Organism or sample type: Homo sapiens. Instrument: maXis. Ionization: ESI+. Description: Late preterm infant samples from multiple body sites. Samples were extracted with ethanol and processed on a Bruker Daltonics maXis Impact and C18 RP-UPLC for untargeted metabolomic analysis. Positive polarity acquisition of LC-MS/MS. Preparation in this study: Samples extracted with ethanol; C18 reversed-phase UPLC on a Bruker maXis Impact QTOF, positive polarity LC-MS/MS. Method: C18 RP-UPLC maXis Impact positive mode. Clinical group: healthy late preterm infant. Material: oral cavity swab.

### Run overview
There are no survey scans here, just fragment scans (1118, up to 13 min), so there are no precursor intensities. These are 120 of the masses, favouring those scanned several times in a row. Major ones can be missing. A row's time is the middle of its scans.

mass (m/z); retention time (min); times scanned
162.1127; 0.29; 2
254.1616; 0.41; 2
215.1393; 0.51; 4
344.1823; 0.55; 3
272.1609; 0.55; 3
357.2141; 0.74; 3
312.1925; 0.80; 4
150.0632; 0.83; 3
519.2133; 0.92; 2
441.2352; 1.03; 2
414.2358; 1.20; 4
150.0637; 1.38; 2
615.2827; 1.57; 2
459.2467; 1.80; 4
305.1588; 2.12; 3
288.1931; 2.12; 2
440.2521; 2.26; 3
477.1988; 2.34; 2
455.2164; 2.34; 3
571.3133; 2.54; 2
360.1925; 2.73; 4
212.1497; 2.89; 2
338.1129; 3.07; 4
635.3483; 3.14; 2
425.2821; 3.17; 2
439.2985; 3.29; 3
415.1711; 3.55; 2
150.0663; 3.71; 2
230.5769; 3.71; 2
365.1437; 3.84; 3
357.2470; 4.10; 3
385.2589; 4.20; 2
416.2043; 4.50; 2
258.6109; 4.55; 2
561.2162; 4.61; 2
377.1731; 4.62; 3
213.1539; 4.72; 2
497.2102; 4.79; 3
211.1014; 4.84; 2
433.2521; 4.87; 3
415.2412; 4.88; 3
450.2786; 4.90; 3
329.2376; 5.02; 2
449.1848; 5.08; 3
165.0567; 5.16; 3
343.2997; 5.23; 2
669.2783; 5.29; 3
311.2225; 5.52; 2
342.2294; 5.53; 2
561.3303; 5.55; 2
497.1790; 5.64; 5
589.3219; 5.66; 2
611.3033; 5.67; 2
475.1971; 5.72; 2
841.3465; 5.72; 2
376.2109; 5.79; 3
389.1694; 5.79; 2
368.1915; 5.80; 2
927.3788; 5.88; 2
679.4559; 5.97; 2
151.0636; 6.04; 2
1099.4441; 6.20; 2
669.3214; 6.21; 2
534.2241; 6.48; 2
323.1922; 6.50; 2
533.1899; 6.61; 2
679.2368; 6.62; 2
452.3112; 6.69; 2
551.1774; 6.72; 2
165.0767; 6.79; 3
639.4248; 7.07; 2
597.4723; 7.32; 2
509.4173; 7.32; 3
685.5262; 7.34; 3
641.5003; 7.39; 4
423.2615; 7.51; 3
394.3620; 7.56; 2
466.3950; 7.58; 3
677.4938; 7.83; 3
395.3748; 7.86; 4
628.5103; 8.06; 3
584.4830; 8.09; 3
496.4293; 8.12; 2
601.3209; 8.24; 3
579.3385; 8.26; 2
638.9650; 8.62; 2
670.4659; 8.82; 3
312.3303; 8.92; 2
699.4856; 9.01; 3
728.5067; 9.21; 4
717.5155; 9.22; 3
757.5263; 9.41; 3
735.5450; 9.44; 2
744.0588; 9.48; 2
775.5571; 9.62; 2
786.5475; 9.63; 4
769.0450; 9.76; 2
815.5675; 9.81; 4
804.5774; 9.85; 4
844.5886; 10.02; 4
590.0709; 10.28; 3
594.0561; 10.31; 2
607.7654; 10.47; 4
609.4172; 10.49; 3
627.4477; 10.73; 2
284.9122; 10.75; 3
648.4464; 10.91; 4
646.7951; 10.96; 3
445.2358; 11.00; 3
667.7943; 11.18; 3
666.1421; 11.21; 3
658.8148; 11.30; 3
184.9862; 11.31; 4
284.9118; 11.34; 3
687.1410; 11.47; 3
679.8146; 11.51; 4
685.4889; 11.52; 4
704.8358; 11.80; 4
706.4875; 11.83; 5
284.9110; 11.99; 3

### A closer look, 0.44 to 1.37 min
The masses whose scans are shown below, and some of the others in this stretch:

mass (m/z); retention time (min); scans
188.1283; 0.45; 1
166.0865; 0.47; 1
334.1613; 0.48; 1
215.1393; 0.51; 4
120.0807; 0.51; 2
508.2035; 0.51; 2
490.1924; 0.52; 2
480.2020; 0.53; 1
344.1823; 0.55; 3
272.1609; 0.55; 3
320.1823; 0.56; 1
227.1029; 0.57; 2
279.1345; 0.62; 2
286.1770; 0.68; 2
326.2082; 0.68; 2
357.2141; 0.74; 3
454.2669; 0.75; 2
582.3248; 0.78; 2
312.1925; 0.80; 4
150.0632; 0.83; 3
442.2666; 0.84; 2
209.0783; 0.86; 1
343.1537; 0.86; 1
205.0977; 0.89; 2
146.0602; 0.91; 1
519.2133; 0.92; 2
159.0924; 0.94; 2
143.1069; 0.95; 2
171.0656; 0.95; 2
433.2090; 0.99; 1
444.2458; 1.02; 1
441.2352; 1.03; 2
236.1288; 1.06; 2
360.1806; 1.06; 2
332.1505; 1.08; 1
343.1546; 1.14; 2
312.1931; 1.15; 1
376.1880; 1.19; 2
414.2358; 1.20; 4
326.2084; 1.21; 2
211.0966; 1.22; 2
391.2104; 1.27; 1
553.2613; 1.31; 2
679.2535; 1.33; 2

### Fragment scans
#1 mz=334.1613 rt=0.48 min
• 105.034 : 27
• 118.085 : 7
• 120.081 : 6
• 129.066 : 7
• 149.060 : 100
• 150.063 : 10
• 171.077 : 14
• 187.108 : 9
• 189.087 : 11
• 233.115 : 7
Ion C13H24N3O7+, likely [M+H]+ of C13H23N3O7; structure open. A better scan would help confirm this. Estimated probability 0.86.
Assigned peaks: 105.034 C7H5O+; 118.085 C5H12NO2+; 120.081 C8H10N+; 129.066 C5H9N2O2+; 149.060 C9H9O2+; 171.077 C7H11N2O3+ (C6H13NO4 lost); 187.108 C8H15N2O3+ (C5H9NO4 lost); 189.087 C7H13N2O4+ (C6H11NO3 lost); 233.115 C9H17N2O5+ (C4H7NO2 lost)

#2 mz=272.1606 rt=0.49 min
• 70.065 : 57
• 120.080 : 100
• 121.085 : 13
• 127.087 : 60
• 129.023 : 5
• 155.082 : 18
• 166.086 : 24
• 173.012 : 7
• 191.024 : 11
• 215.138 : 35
[M+H]+ of C12H21N3O4; a weak lead is Gly-Pro-Val, CC(C)C(NC(=O)C1CCCN1C(=O)CN)C(=O)O or something close to it. Estimated probability 0.50. Likely class: Polypeptides.
Assigned peaks: 70.065 C4H8N+; 120.080 C8H10N+ (C4H12N2O4 lost); 127.087 C6H11N2O+ (C6H11NO3 lost); 155.082 C7H11N2O2+ (C5H11NO2 lost); 166.086 C9H12NO2+ (C3H10N2O2 lost); 215.138 C10H19N2O3+ (C2H3NO lost)

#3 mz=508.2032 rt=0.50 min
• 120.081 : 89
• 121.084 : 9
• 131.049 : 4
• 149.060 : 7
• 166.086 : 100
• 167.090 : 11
Best ion formula, uncertain: C21H34NO13+. This ion alone may not settle the call. Estimated probability 0.86.
Assigned peaks: 120.081 C8H10N+; 149.060 C9H9O2+; 166.086 C9H12NO2+

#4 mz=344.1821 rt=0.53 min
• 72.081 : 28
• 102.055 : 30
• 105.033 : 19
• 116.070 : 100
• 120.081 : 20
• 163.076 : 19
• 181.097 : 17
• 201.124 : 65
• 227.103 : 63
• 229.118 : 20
[M+H]+ of C15H25N3O6; a weak lead is Glu-Val-Pro, CC(C)C(NC(=O)C(N)CCC(=O)O)C(=O)N1CCCC1C(=O)O or something close to it. Estimated probability 0.55. Likely class: Carboxylic acids and derivatives.
Assigned peaks: 72.081 C4H10N+; 102.055 C4H8NO2+; 105.033 C7H5O+; 116.070 C5H10NO2+; 120.081 C8H10N+; 163.076 C10H11O2+ (C5H15N3O4 lost); 181.097 C9H13N2O2+ (C6H13NO4 lost); 201.124 C9H17N2O3+ (C6H9NO3 lost); 227.103 C10H15N2O4+ (C5H11NO2 lost); 229.118 C10H17N2O4+ (C5H9NO2 lost)

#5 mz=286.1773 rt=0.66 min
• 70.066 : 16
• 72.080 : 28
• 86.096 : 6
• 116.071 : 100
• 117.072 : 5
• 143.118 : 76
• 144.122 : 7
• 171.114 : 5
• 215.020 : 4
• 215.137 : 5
[M+H]+ of C13H23N3O4; a weak lead is Ala-Val-Pro, CC(N)C(=O)NC(C(=O)N1CCCC1C(=O)O)C(C)C or something close to it. Estimated probability 0.52. Likely class: Carboxylic acids and derivatives.
Assigned peaks: 70.066 C4H8N+; 72.080 C4H10N+; 86.096 C5H12N+; 116.071 C5H10NO2+ (C8H14N2O2 lost); 143.118 C7H15N2O+ (C6H9NO3 lost); 171.114 C8H15N2O2+ (C5H9NO2 lost); 215.137 C10H19N2O3+ (C3H5NO lost)

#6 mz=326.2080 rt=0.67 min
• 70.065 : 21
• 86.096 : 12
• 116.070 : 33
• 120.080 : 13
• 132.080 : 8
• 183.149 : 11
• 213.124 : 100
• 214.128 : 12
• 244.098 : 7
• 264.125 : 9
[M+H]+ of C16H27N3O4; a weak lead is Ile-Pro-Pro, CCC(C)C(N)C(=O)N1CCCC1C(=O)N1CCCC1C(=O)O or something close to it. Estimated probability 0.51. Likely class: Polypeptides.
Structure candidates for C16H27N3O4 [M+H]+, most likely first: Ile-Pro-Pro, CCC(C)C(N)C(=O)N1CCCC1C(=O)N1CCCC1C(=O)O (0.34); Leu-Pro-Pro, CC(C)CC(N)C(=O)N1CCCC1C(=O)N1CCCC1C(=O)O (0.30); something else (0.36)
Assigned peaks: 70.065 C4H8N+; 86.096 C5H12N+; 116.070 C5H10NO2+; 120.080 C8H10N+; 132.080 C9H10N+ (C7H18N2O4 lost); 183.149 C10H19N2O+ (C6H9NO3 lost); 213.124 C10H17N2O3+ (C6H11NO lost)

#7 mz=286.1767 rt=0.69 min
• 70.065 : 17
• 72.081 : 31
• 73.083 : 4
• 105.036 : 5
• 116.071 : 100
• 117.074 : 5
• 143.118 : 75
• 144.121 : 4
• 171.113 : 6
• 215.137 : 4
[M+H]+ of C13H23N3O4; a weak lead is Ala-Val-Pro, CC(N)C(=O)NC(C(=O)N1CCCC1C(=O)O)C(C)C or something close to it. Estimated probability 0.52. Likely class: Carboxylic acids and derivatives.
Assigned peaks: 70.065 C4H8N+; 72.081 C4H10N+; 116.071 C5H10NO2+ (C8H14N2O2 lost); 143.118 C7H15N2O+ (C6H9NO3 lost); 171.113 C8H15N2O2+ (C5H9NO2 lost); 215.137 C10H19N2O3+ (C3H5NO lost)

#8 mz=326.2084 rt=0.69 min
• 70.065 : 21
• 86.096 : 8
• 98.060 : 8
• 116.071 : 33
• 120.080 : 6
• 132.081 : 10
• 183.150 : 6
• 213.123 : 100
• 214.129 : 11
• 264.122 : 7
[M+H]+ of C16H27N3O4; a weak lead is Ile-Pro-Pro, CCC(C)C(N)C(=O)N1CCCC1C(=O)N1CCCC1C(=O)O or something close to it. Estimated probability 0.52. Likely class: Polypeptides.
Structure candidates for C16H27N3O4 [M+H]+, most likely first: Ile-Pro-Pro, CCC(C)C(N)C(=O)N1CCCC1C(=O)N1CCCC1C(=O)O (0.34); Leu-Pro-Pro, CC(C)CC(N)C(=O)N1CCCC1C(=O)N1CCCC1C(=O)O (0.30); something else (0.36)
Assigned peaks: 70.065 C4H8N+; 86.096 C5H12N+; 98.060 C5H8NO+; 116.071 C5H10NO2+; 120.080 C8H10N+; 132.081 C9H10N+ (C7H18N2O4 lost); 183.150 C10H19N2O+ (C6H9NO3 lost); 213.123 C10H17N2O3+ (C6H11NO lost)

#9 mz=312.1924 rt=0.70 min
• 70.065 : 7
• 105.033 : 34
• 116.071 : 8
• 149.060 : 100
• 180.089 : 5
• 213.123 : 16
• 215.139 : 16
Likely Val-pro-pro, CC(C)C(N)C(=O)N1CCCC1C(=O)N1CCCC1C(=O)O or a close isomer (C15H25N3O4, [M+H]+). Estimated probability 0.78. Likely class: Polypeptides.
Assigned peaks: 70.065 C4H8N+; 105.033 C7H5O+; 116.071 C5H10NO2+ (C10H16N2O2 lost); 149.060 C9H9O2+ (C6H17N3O2 lost); 213.123 C10H17N2O3+ (C5H9NO lost); 215.139 C10H19N2O3+ (C5H7NO lost)

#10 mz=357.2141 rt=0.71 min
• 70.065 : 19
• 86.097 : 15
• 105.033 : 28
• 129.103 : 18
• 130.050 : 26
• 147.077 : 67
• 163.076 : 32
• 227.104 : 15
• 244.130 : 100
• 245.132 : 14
[M+H]+ of C16H28N4O5; a weak lead is Ile-Pro-Gln, CCC(C)C(N)C(=O)N1CCCC1C(=O)NC(CCC(N)=O)C(=O)O or something close to it. Estimated probability 0.52.
Structure candidates for C16H28N4O5 [M+H]+, most likely first: Ile-Pro-Gln, CCC(C)C(N)C(=O)N1CCCC1C(=O)NC(CCC(N)=O)C(=O)O (0.38); Leu-Pro-Gln, CC(C)CC(N)C(=O)N1CCCC1C(=O)NC(CCC(N)=O)C(=O)O (0.20); something else (0.42)
Assigned peaks: 70.065 C4H8N+; 86.097 C5H12N+; 105.033 C7H5O+; 129.103 C6H13N2O+; 130.050 C5H8NO3+; 147.077 C5H11N2O3+; 163.076 C10H11O2+ (C6H18N4O3 lost); 244.130 C10H18N3O4+ (C6H11NO lost)

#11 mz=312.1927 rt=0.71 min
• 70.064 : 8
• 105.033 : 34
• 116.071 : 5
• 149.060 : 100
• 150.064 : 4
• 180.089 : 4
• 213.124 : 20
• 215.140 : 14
Likely Val-pro-pro, CC(C)C(N)C(=O)N1CCCC1C(=O)N1CCCC1C(=O)O or a close isomer (C15H25N3O4, [M+H]+). Estimated probability 0.78. Likely class: Polypeptides.
Assigned peaks: 70.064 C4H8N+; 105.033 C7H5O+; 116.071 C5H10NO2+ (C10H16N2O2 lost); 149.060 C9H9O2+ (C6H17N3O2 lost); 213.124 C10H17N2O3+ (C5H9NO lost); 215.140 C10H19N2O3+ (C5H7NO lost)

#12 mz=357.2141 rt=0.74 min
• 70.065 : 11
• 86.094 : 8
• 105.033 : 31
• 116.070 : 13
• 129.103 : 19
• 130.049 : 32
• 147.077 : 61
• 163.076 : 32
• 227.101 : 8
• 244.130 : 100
[M+H]+ of C16H28N4O5; a weak lead is Ile-Pro-Gln, CCC(C)C(N)C(=O)N1CCCC1C(=O)NC(CCC(N)=O)C(=O)O or something close to it. Estimated probability 0.52.
Structure candidates for C16H28N4O5 [M+H]+, most likely first: Ile-Pro-Gln, CCC(C)C(N)C(=O)N1CCCC1C(=O)NC(CCC(N)=O)C(=O)O (0.38); Leu-Pro-Gln, CC(C)CC(N)C(=O)N1CCCC1C(=O)NC(CCC(N)=O)C(=O)O (0.20); something else (0.42)
Assigned peaks: 70.065 C4H8N+; 105.033 C7H5O+; 116.070 C5H10NO2+; 129.103 C6H13N2O+; 130.049 C5H8NO3+; 147.077 C5H11N2O3+; 163.076 C10H11O2+ (C6H18N4O3 lost); 227.101 C10H15N2O4+ (C6H14N2O lost); 244.130 C10H18N3O4+ (C6H11NO lost)

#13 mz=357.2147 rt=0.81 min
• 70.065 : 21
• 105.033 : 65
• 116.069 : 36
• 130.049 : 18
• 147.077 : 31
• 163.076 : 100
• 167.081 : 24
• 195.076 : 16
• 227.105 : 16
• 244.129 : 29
[M+H]+ of C16H28N4O5; a weak lead is Ile-Pro-Gln, CCC(C)C(N)C(=O)N1CCCC1C(=O)NC(CCC(N)=O)C(=O)O or something close to it. A better scan would help confirm this. Estimated probability 0.52.
Structure candidates for C16H28N4O5 [M+H]+, most likely first: Ile-Pro-Gln, CCC(C)C(N)C(=O)N1CCCC1C(=O)NC(CCC(N)=O)C(=O)O (0.35); Leu-Pro-Gln, CC(C)CC(N)C(=O)N1CCCC1C(=O)NC(CCC(N)=O)C(=O)O (0.18); something else (0.47)
Assigned peaks: 70.065 C4H8N+; 105.033 C7H5O+; 130.049 C5H8NO3+; 147.077 C5H11N2O3+; 163.076 C10H11O2+ (C6H18N4O3 lost); 167.081 C8H11N2O2+ (C8H18N2O3 lost); 195.076 C9H11N2O3+ (C7H18N2O2 lost); 244.129 C10H18N3O4+ (C6H11NO lost)

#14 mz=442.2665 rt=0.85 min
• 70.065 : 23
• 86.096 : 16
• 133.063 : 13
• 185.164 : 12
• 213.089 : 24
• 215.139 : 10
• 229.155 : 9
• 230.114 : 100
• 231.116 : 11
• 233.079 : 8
Ion C20H36N5O6+, likely [M+H]+ of C20H35N5O6; structure open. Estimated probability 0.77.
Structure candidates for C20H35N5O6 [M+H]+, most likely first: CCC(C)C(N)C(=O)NC(C(=O)N1CCCC1C(=O)NC(CC(N)=O)C(=O)O)C(C)C (in silico) (0.10); CC(C)CC(N)C(=O)NC(C(=O)N1CCCC1C(=O)NC(CC(N)=O)C(=O)O)C(C)C (in silico) (0.05); something else (0.85)
Assigned peaks: 70.065 C4H8N+; 86.096 C5H12N+; 185.164 C10H21N2O+; 213.089 C9H13N2O4+; 215.139 C10H19N2O3+; 229.155 C11H21N2O3+; 230.114 C9H16N3O4+

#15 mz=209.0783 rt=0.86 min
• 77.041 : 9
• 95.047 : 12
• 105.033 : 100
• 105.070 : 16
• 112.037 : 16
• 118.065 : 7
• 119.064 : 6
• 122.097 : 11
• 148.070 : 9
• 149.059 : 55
Best ion formula, uncertain: C9H14NaO4+. A better scan would help confirm this. Estimated probability 0.71.
Assigned peaks: 105.033 C7H5O+; 105.070 C8H9+

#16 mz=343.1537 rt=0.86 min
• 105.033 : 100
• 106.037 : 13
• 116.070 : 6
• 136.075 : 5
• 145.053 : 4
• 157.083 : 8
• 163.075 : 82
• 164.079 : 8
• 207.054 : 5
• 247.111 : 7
[M+H]+ of C20H22O5; best candidate, uncertain: Di(propylene glycol) dibenzoate, CC(COCC(C)OC(=O)c1ccccc1)OC(=O)c1ccccc1. Estimated probability 0.59. Likely class: Benzene and substituted derivatives.
Structure candidates for C20H22O5 [M+H]+, most likely first: Di(propylene glycol) dibenzoate, CC(COCC(C)OC(=O)c1ccccc1)OC(=O)c1ccccc1 (0.59); 2-(2-benzoyloxypropoxy)propyl benzoate, CC(COC(=O)c1ccccc1)OCC(C)OC(=O)c1ccccc1 (0.11); 3-(3-benzoyloxypropoxy)propyl benzoate, O=C(OCCCOCCCOC(=O)c1ccccc1)c1ccccc1 (0.10); 2-(1-benzoyloxypropan-2-yloxy)propyl benzoate, CC(COC(=O)c1ccccc1)OC(C)COC(=O)c1ccccc1 (0.09); something else (0.11)
Assigned peaks: 105.033 C7H5O+; 163.075 C10H11O2+ (C10H12O3 lost); 247.111 C18H15O+

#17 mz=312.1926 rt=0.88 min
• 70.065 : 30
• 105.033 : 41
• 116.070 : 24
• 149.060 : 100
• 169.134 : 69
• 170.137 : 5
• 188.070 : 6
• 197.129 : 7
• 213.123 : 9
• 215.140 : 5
Likely Val-pro-pro, CC(C)C(N)C(=O)N1CCCC1C(=O)N1CCCC1C(=O)O or a close isomer (C15H25N3O4, [M+H]+). Estimated probability 0.77. Likely class: Polypeptides.
Assigned peaks: 70.065 C4H8N+; 105.033 C7H5O+; 116.070 C5H10NO2+ (C10H16N2O2 lost); 149.060 C9H9O2+ (C6H17N3O2 lost); 169.134 C9H17N2O+ (C6H9NO3 lost); 197.129 C10H17N2O2+ (C5H9NO2 lost); 213.123 C10H17N2O3+ (C5H9NO lost); 215.140 C10H19N2O3+ (C5H7NO lost)

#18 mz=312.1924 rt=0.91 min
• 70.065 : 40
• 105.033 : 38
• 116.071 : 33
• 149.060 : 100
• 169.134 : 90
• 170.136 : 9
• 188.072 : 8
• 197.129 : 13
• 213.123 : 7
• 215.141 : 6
[M+H]+ of C15H25N3O4; a weak lead is Val-pro-pro, CC(C)C(N)C(=O)N1CCCC1C(=O)N1CCCC1C(=O)O or something close to it. Estimated probability 0.55. Likely class: Polypeptides.
Assigned peaks: 70.065 C4H8N+; 105.033 C7H5O+; 116.071 C5H10NO2+ (C10H16N2O2 lost); 149.060 C9H9O2+ (C6H17N3O2 lost); 169.134 C9H17N2O+ (C6H9NO3 lost); 197.129 C10H17N2O2+ (C5H9NO2 lost); 213.123 C10H17N2O3+ (C5H9NO lost)

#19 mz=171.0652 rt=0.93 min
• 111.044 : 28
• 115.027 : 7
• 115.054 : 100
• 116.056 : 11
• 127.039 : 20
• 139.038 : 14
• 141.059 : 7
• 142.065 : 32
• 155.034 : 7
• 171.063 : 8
Precursor loses CH4O to 139.038, C2H4O2 to 111.044.

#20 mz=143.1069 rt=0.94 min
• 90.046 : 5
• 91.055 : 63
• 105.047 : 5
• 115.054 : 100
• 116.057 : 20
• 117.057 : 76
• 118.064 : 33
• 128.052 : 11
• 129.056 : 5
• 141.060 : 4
Best ion formula, uncertain: C8H15O2+. Much of the strong signal is not assigned to this ion.

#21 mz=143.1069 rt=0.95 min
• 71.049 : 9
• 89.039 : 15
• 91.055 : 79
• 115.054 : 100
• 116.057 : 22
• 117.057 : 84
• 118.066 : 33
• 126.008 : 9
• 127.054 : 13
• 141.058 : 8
Best ion formula, uncertain: C8H15O2+. Much of the strong signal is not assigned to this ion.

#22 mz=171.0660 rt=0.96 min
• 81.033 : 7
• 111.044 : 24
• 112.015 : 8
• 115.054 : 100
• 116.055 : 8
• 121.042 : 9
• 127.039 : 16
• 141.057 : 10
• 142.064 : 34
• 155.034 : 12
Precursor loses C2H4O2 to 111.044. Low-mass fragments fit 115.054 C9H7+.

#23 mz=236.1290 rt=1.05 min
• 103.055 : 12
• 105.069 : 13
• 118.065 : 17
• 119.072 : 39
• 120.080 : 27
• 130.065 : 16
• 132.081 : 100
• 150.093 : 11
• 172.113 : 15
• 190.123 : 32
[M+H]+ of C13H17NO3; best candidate, uncertain: 2-(3-oxobutylamino)-3-phenylpropanoic acid, CC(=O)CCNC(Cc1ccccc1)C(=O)O. Estimated probability 0.60. Likely class: Carboxylic acids and derivatives.
Structure candidates for C13H17NO3 [M+H]+, most likely first: 2-(3-oxobutylamino)-3-phenylpropanoic acid, CC(=O)CCNC(Cc1ccccc1)C(=O)O (0.60); something else (0.40)
Assigned peaks: 103.055 C8H7+ (C5H11NO3 lost); 105.069 C8H9+ (C5H9NO3 lost); 118.065 C8H8N+ (C5H10O3 lost); 120.080 C8H10N+ (C5H8O3 lost); 130.065 C9H8N+ (C4H10O3 lost); 132.081 C9H10N+ (C4H8O3 lost); 172.113 C12H14N+ (CH2O2 + H2O lost); 190.123 C12H16NO+ (CH2O2 lost)

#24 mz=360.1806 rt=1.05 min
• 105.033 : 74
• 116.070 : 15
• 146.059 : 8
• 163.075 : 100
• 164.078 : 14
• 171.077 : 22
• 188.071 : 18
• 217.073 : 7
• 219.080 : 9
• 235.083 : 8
Best ion formula, uncertain: C20H26NO5+. Estimated probability 0.55.
Structure candidates for C20H22O5 [M+NH4]+, most likely first: Di(propylene glycol) dibenzoate, CC(COCC(C)OC(=O)c1ccccc1)OC(=O)c1ccccc1 (0.13); 3-(2-benzoyloxypropoxy)propyl benzoate, CC(COCCCOC(=O)c1ccccc1)OC(=O)c1ccccc1 (0.04); something else (0.83)
Assigned peaks: 105.033 C7H5O+; 116.070 C5H10NO2+; 146.059 C9H8NO+; 163.075 C10H11O2+ (C10H15NO3 lost); 188.071 C11H10NO2+ (C9H16O3 lost)

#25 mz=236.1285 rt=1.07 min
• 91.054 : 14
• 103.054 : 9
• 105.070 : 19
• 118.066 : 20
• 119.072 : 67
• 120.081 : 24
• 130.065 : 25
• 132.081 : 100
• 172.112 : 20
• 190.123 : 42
[M+H]+ of C13H17NO3; best candidate, uncertain: 2-(3-oxobutylamino)-3-phenylpropanoic acid, CC(=O)CCNC(Cc1ccccc1)C(=O)O. Estimated probability 0.60. Likely class: Carboxylic acids and derivatives.
Structure candidates for C13H17NO3 [M+H]+, most likely first: 2-(3-oxobutylamino)-3-phenylpropanoic acid, CC(=O)CCNC(Cc1ccccc1)C(=O)O (0.60); something else (0.40)
Assigned peaks: 91.054 C7H7+ (C6H11NO3 lost); 103.054 C8H7+ (C5H11NO3 lost); 105.070 C8H9+ (C5H9NO3 lost); 118.066 C8H8N+ (C5H10O3 lost); 120.081 C8H10N+ (C5H8O3 lost); 130.065 C9H8N+ (C4H10O3 lost); 132.081 C9H10N+ (C4H8O3 lost); 172.112 C12H14N+ (CH2O2 + H2O lost); 190.123 C12H16NO+ (CH2O2 lost)

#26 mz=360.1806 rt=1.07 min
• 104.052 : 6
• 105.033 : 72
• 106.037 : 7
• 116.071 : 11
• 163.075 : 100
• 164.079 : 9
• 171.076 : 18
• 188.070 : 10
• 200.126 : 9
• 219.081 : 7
[M+NH4]+ of C20H22O5; best candidate, uncertain: Di(propylene glycol) dibenzoate, CC(COCC(C)OC(=O)c1ccccc1)OC(=O)c1ccccc1. Estimated probability 0.60. Likely class: Benzene and substituted derivatives.
Structure candidates for C20H22O5 [M+NH4]+, most likely first: Di(propylene glycol) dibenzoate, CC(COCC(C)OC(=O)c1ccccc1)OC(=O)c1ccccc1 (0.60); 2-(2-benzoyloxypropoxy)propyl benzoate, CC(COC(=O)c1ccccc1)OCC(C)OC(=O)c1ccccc1 (0.14); 2-(1-benzoyloxypropan-2-yloxy)propyl benzoate, CC(COC(=O)c1ccccc1)OC(C)COC(=O)c1ccccc1 (0.06); 3-(3-benzoyloxypropoxy)propyl benzoate, O=C(OCCCOCCCOC(=O)c1ccccc1)c1ccccc1 (0.04); something else (0.16)
Assigned peaks: 105.033 C7H5O+; 163.075 C10H11O2+ (C10H15NO3 lost); 188.070 C11H10NO2+ (C9H16O3 lost); 200.126 C10H18NO3+ (C10H8O2 lost)

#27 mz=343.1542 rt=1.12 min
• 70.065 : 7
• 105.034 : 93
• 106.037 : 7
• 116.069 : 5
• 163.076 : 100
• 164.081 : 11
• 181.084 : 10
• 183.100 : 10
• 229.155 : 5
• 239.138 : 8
[M+H]+ of C20H22O5; best candidate, uncertain: Di(propylene glycol) dibenzoate, CC(COCC(C)OC(=O)c1ccccc1)OC(=O)c1ccccc1. Estimated probability 0.59. Likely class: Benzene and substituted derivatives.
Structure candidates for C20H22O5 [M+H]+, most likely first: Di(propylene glycol) dibenzoate, CC(COCC(C)OC(=O)c1ccccc1)OC(=O)c1ccccc1 (0.59); 2-(2-benzoyloxypropoxy)propyl benzoate, CC(COC(=O)c1ccccc1)OCC(C)OC(=O)c1ccccc1 (0.11); 3-(3-benzoyloxypropoxy)propyl benzoate, O=C(OCCCOCCCOC(=O)c1ccccc1)c1ccccc1 (0.10); 2-(1-benzoyloxypropan-2-yloxy)propyl benzoate, CC(COC(=O)c1ccccc1)OC(C)COC(=O)c1ccccc1 (0.09); something else (0.11)
Assigned peaks: 105.034 C7H5O+; 163.076 C10H11O2+ (C10H12O3 lost); 181.084 C10H13O3+ (C10H10O2 lost); 183.100 C10H15O3+ (C10H8O2 lost)

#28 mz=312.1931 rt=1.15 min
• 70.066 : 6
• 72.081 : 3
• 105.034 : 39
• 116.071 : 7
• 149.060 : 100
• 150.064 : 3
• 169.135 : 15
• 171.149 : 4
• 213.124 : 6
Likely Val-pro-pro, CC(C)C(N)C(=O)N1CCCC1C(=O)N1CCCC1C(=O)O or a close isomer (C15H25N3O4, [M+H]+). Estimated probability 0.79. Likely class: Polypeptides.
Assigned peaks: 70.066 C4H8N+; 105.034 C7H5O+; 116.071 C5H10NO2+ (C10H16N2O2 lost); 149.060 C9H9O2+ (C6H17N3O2 lost); 169.135 C9H17N2O+ (C6H9NO3 lost); 213.124 C10H17N2O3+ (C5H9NO lost)

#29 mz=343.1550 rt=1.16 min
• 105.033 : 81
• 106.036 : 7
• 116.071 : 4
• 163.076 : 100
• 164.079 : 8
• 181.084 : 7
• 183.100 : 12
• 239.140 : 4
[M+H]+ of C20H22O5; best candidate, uncertain: Di(propylene glycol) dibenzoate, CC(COCC(C)OC(=O)c1ccccc1)OC(=O)c1ccccc1. Estimated probability 0.60. Likely class: Benzene and substituted derivatives.
Structure candidates for C20H22O5 [M+H]+, most likely first: Di(propylene glycol) dibenzoate, CC(COCC(C)OC(=O)c1ccccc1)OC(=O)c1ccccc1 (0.60); 2-(2-benzoyloxypropoxy)propyl benzoate, CC(COC(=O)c1ccccc1)OCC(C)OC(=O)c1ccccc1 (0.11); 3-(3-benzoyloxypropoxy)propyl benzoate, O=C(OCCCOCCCOC(=O)c1ccccc1)c1ccccc1 (0.10); 2-(1-benzoyloxypropan-2-yloxy)propyl benzoate, CC(COC(=O)c1ccccc1)OC(C)COC(=O)c1ccccc1 (0.09); something else (0.10)
Assigned peaks: 105.033 C7H5O+; 163.076 C10H11O2+ (C10H12O3 lost); 181.084 C10H13O3+ (C10H10O2 lost); 183.100 C10H15O3+ (C10H8O2 lost)

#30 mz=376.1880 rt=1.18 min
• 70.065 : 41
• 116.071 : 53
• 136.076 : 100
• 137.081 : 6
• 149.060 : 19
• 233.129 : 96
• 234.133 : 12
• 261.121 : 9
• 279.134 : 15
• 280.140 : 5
[M+H]+ of C19H25N3O5; a weak lead is Pro-Tyr-Pro, O=C(NC(Cc1ccc(O)cc1)C(=O)N1CCCC1C(=O)O)C1CCCN1 or something close to it. Estimated probability 0.62.
Assigned peaks: 70.065 C4H8N+; 116.071 C5H10NO2+; 136.076 C8H10NO+; 149.060 C9H9O2+; 233.129 C13H17N2O2+ (C6H9NO3 lost); 261.121 C14H17N2O3+ (C5H9NO2 lost); 279.134 C14H19N2O4+ (C5H7NO lost)

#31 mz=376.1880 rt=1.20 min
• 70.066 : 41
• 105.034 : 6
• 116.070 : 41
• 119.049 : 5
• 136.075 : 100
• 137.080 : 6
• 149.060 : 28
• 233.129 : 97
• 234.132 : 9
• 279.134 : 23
[M+H]+ of C19H25N3O5; a weak lead is Pro-Tyr-Pro, O=C(NC(Cc1ccc(O)cc1)C(=O)N1CCCC1C(=O)O)C1CCCN1 or something close to it. Estimated probability 0.62.
Assigned peaks: 70.066 C4H8N+; 105.034 C7H5O+; 116.070 C5H10NO2+; 119.049 C8H7O+; 136.075 C8H10NO+; 149.060 C9H9O2+; 233.129 C13H17N2O2+ (C6H9NO3 lost); 279.134 C14H19N2O4+ (C5H7NO lost)

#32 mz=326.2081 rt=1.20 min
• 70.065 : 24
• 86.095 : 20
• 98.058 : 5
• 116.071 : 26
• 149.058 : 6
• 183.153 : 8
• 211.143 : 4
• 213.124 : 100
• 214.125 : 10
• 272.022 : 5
[M+H]+ of C16H27N3O4; a weak lead is Ile-Pro-Pro, CCC(C)C(N)C(=O)N1CCCC1C(=O)N1CCCC1C(=O)O or something close to it. Estimated probability 0.52. Likely class: Polypeptides.
Structure candidates for C16H27N3O4 [M+H]+, most likely first: Ile-Pro-Pro, CCC(C)C(N)C(=O)N1CCCC1C(=O)N1CCCC1C(=O)O (0.34); Leu-Pro-Pro, CC(C)CC(N)C(=O)N1CCCC1C(=O)N1CCCC1C(=O)O (0.30); something else (0.36)
Assigned peaks: 70.065 C4H8N+; 86.095 C5H12N+; 98.058 C5H8NO+; 116.071 C5H10NO2+; 211.143 C11H19N2O2+ (C5H9NO2 lost); 213.124 C10H17N2O3+ (C6H11NO lost)

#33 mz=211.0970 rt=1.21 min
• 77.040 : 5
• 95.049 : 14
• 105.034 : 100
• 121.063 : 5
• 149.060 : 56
[M+H]+ of C11H14O4; best candidate, uncertain: 2-(2-Hydroxyethoxy)ethyl benzoate, O=C(OCCOCCO)c1ccccc1. Estimated probability 0.55. Likely class: Benzene and substituted derivatives.
Structure candidates for C11H14O4 [M+H]+, most likely first: 2-(2-Hydroxyethoxy)ethyl benzoate, O=C(OCCOCCO)c1ccccc1 (0.55); something else (0.45)
Assigned peaks: 95.049 C6H7O+ (C5H8O3 lost); 105.034 C7H5O+ (C4H10O3 lost); 149.060 C9H9O2+ (C2H6O2 lost)

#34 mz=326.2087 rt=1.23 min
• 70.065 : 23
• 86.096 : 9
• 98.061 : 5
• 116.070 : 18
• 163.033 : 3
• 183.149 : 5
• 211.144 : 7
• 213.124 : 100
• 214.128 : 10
[M+H]+ of C16H27N3O4; a weak lead is Ile-Pro-Pro, CCC(C)C(N)C(=O)N1CCCC1C(=O)N1CCCC1C(=O)O or something close to it. Estimated probability 0.52. Likely class: Polypeptides.
Structure candidates for C16H27N3O4 [M+H]+, most likely first: Ile-Pro-Pro, CCC(C)C(N)C(=O)N1CCCC1C(=O)N1CCCC1C(=O)O (0.34); Leu-Pro-Pro, CC(C)CC(N)C(=O)N1CCCC1C(=O)N1CCCC1C(=O)O (0.30); something else (0.36)
Assigned peaks: 70.065 C4H8N+; 86.096 C5H12N+; 98.061 C5H8NO+; 116.070 C5H10NO2+; 183.149 C10H19N2O+ (C6H9NO3 lost); 211.144 C11H19N2O2+ (C5H9NO2 lost); 213.124 C10H17N2O3+ (C6H11NO lost)

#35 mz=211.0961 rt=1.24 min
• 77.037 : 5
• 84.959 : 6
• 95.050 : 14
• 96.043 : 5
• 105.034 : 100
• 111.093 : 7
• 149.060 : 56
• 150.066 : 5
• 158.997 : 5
[M+H]+ of C11H14O4, probably 2-(2-Hydroxyethoxy)ethyl benzoate, O=C(OCCOCCO)c1ccccc1. Estimated probability 0.74. Likely class: Benzene and substituted derivatives.
Structure candidates for C11H14O4 [M+H]+, most likely first: 2-(2-Hydroxyethoxy)ethyl benzoate, O=C(OCCOCCO)c1ccccc1 (0.74); something else (0.26)
Assigned peaks: 77.037 C6H5+ phenyl; 95.050 C6H7O+ (C5H8O3 lost); 105.034 C7H5O+ benzoyl; 149.060 C9H9O2+ (piece *CCOC(=O)c1ccccc1)

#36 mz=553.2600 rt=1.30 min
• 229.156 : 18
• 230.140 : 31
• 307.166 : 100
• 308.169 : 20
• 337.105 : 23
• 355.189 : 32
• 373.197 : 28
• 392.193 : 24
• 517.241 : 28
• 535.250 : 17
Best ion formula, uncertain: C23H41N2O13+. Estimated probability 0.52.
Assigned peaks: 229.156 C11H21N2O3+; 230.140 C11H20NO4+; 373.197 C17H29N2O7+ (C6H12O6 lost); 392.193 C17H30NO9+ (C6H11NO4 lost); 517.241 C23H37N2O11+ (2 H2O lost); 535.250 C23H39N2O12+ (H2O lost)

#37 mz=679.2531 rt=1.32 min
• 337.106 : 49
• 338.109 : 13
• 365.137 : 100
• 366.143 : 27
Ranked ion formulas (unconfirmed): C40H39O10+, score 0.16.

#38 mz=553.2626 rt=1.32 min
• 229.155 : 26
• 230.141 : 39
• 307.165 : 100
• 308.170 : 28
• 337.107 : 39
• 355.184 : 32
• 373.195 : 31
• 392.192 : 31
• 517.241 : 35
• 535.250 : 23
Best ion formula, uncertain: C23H41N2O13+. Estimated probability 0.52.
Assigned peaks: 229.155 C11H21N2O3+; 337.107 C8H21N2O12+; 355.184 C17H27N2O6+ (C6H14O7 lost); 373.195 C17H29N2O7+ (C6H12O6 lost); 392.192 C17H30NO9+ (C6H11NO4 lost); 517.241 C23H37N2O11+ (2 H2O lost); 535.250 C23H39N2O12+ (H2O lost)

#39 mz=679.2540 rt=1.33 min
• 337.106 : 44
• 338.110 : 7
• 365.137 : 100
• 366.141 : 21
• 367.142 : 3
Ranked ion formulas (unconfirmed): C40H39O10+, score 0.16.

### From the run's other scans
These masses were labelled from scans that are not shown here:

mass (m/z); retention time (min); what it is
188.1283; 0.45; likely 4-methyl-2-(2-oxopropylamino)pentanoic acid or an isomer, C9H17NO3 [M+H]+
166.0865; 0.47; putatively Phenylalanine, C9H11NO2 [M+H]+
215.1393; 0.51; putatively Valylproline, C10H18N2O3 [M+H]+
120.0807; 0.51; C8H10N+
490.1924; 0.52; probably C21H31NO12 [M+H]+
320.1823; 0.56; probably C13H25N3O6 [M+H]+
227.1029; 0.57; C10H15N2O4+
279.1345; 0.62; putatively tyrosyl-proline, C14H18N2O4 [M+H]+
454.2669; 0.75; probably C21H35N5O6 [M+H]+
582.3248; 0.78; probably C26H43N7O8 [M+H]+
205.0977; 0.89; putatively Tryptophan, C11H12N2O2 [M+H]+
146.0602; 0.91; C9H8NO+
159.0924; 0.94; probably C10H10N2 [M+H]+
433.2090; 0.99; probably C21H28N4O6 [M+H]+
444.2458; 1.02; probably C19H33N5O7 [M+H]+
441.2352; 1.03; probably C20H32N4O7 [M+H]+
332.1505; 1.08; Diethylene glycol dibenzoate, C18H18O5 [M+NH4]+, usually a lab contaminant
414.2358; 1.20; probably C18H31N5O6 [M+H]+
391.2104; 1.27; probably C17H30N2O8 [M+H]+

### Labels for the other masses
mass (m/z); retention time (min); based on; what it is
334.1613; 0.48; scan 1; probably C13H23N3O7 [M+H]+
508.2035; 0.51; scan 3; tentatively C21H34NO13+
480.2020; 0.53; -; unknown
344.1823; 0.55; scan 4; tentatively Glu-Val-Pro or an isomer, C15H25N3O6 [M+H]+
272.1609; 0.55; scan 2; tentatively Gly-Pro-Val or an isomer, C12H21N3O4 [M+H]+
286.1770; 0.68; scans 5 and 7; tentatively Ala-Val-Pro or an isomer, C13H23N3O4 [M+H]+
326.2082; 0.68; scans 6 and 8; tentatively Ile-Pro-Pro or an isomer, C16H27N3O4 [M+H]+
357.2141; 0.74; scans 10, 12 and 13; tentatively Ile-Pro-Gln or an isomer, C16H28N4O5 [M+H]+
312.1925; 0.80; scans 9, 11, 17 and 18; likely Val-pro-pro or an isomer, C15H25N3O4 [M+H]+
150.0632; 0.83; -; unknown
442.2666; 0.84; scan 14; probably C20H35N5O6 [M+H]+
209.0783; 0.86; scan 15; tentatively C9H14NaO4+
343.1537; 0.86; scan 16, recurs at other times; tentatively Di(propylene glycol) dibenzoate, C20H22O5 [M+H]+, usually a lab contaminant (perhaps background, or a peak's tail)
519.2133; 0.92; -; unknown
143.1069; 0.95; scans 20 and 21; tentatively C8H15O2+ (the spectrum may be mixed)
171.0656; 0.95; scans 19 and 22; unknown
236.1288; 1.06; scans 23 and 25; tentatively 2-(3-oxobutylamino)-3-phenylpropanoic acid, C13H17NO3 [M+H]+
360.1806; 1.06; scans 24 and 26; tentatively Di(propylene glycol) dibenzoate, C20H22O5 [M+NH4]+, usually a lab contaminant
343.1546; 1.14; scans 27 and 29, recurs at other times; tentatively Di(propylene glycol) dibenzoate, C20H22O5 [M+H]+, usually a lab contaminant (perhaps background, or a peak's tail)
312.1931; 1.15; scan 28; likely Val-pro-pro or an isomer, C15H25N3O4 [M+H]+
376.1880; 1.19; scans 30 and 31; tentatively Pro-Tyr-Pro or an isomer, C19H25N3O5 [M+H]+
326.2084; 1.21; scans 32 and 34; tentatively Ile-Pro-Pro or an isomer, C16H27N3O4 [M+H]+
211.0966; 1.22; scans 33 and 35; likely 2-(2-Hydroxyethoxy)ethyl benzoate, C11H14O4 [M+H]+, usually a lab contaminant
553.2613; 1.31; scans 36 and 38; tentatively C23H41N2O13+
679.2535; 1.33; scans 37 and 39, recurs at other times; unknown (perhaps background, or a peak's tail)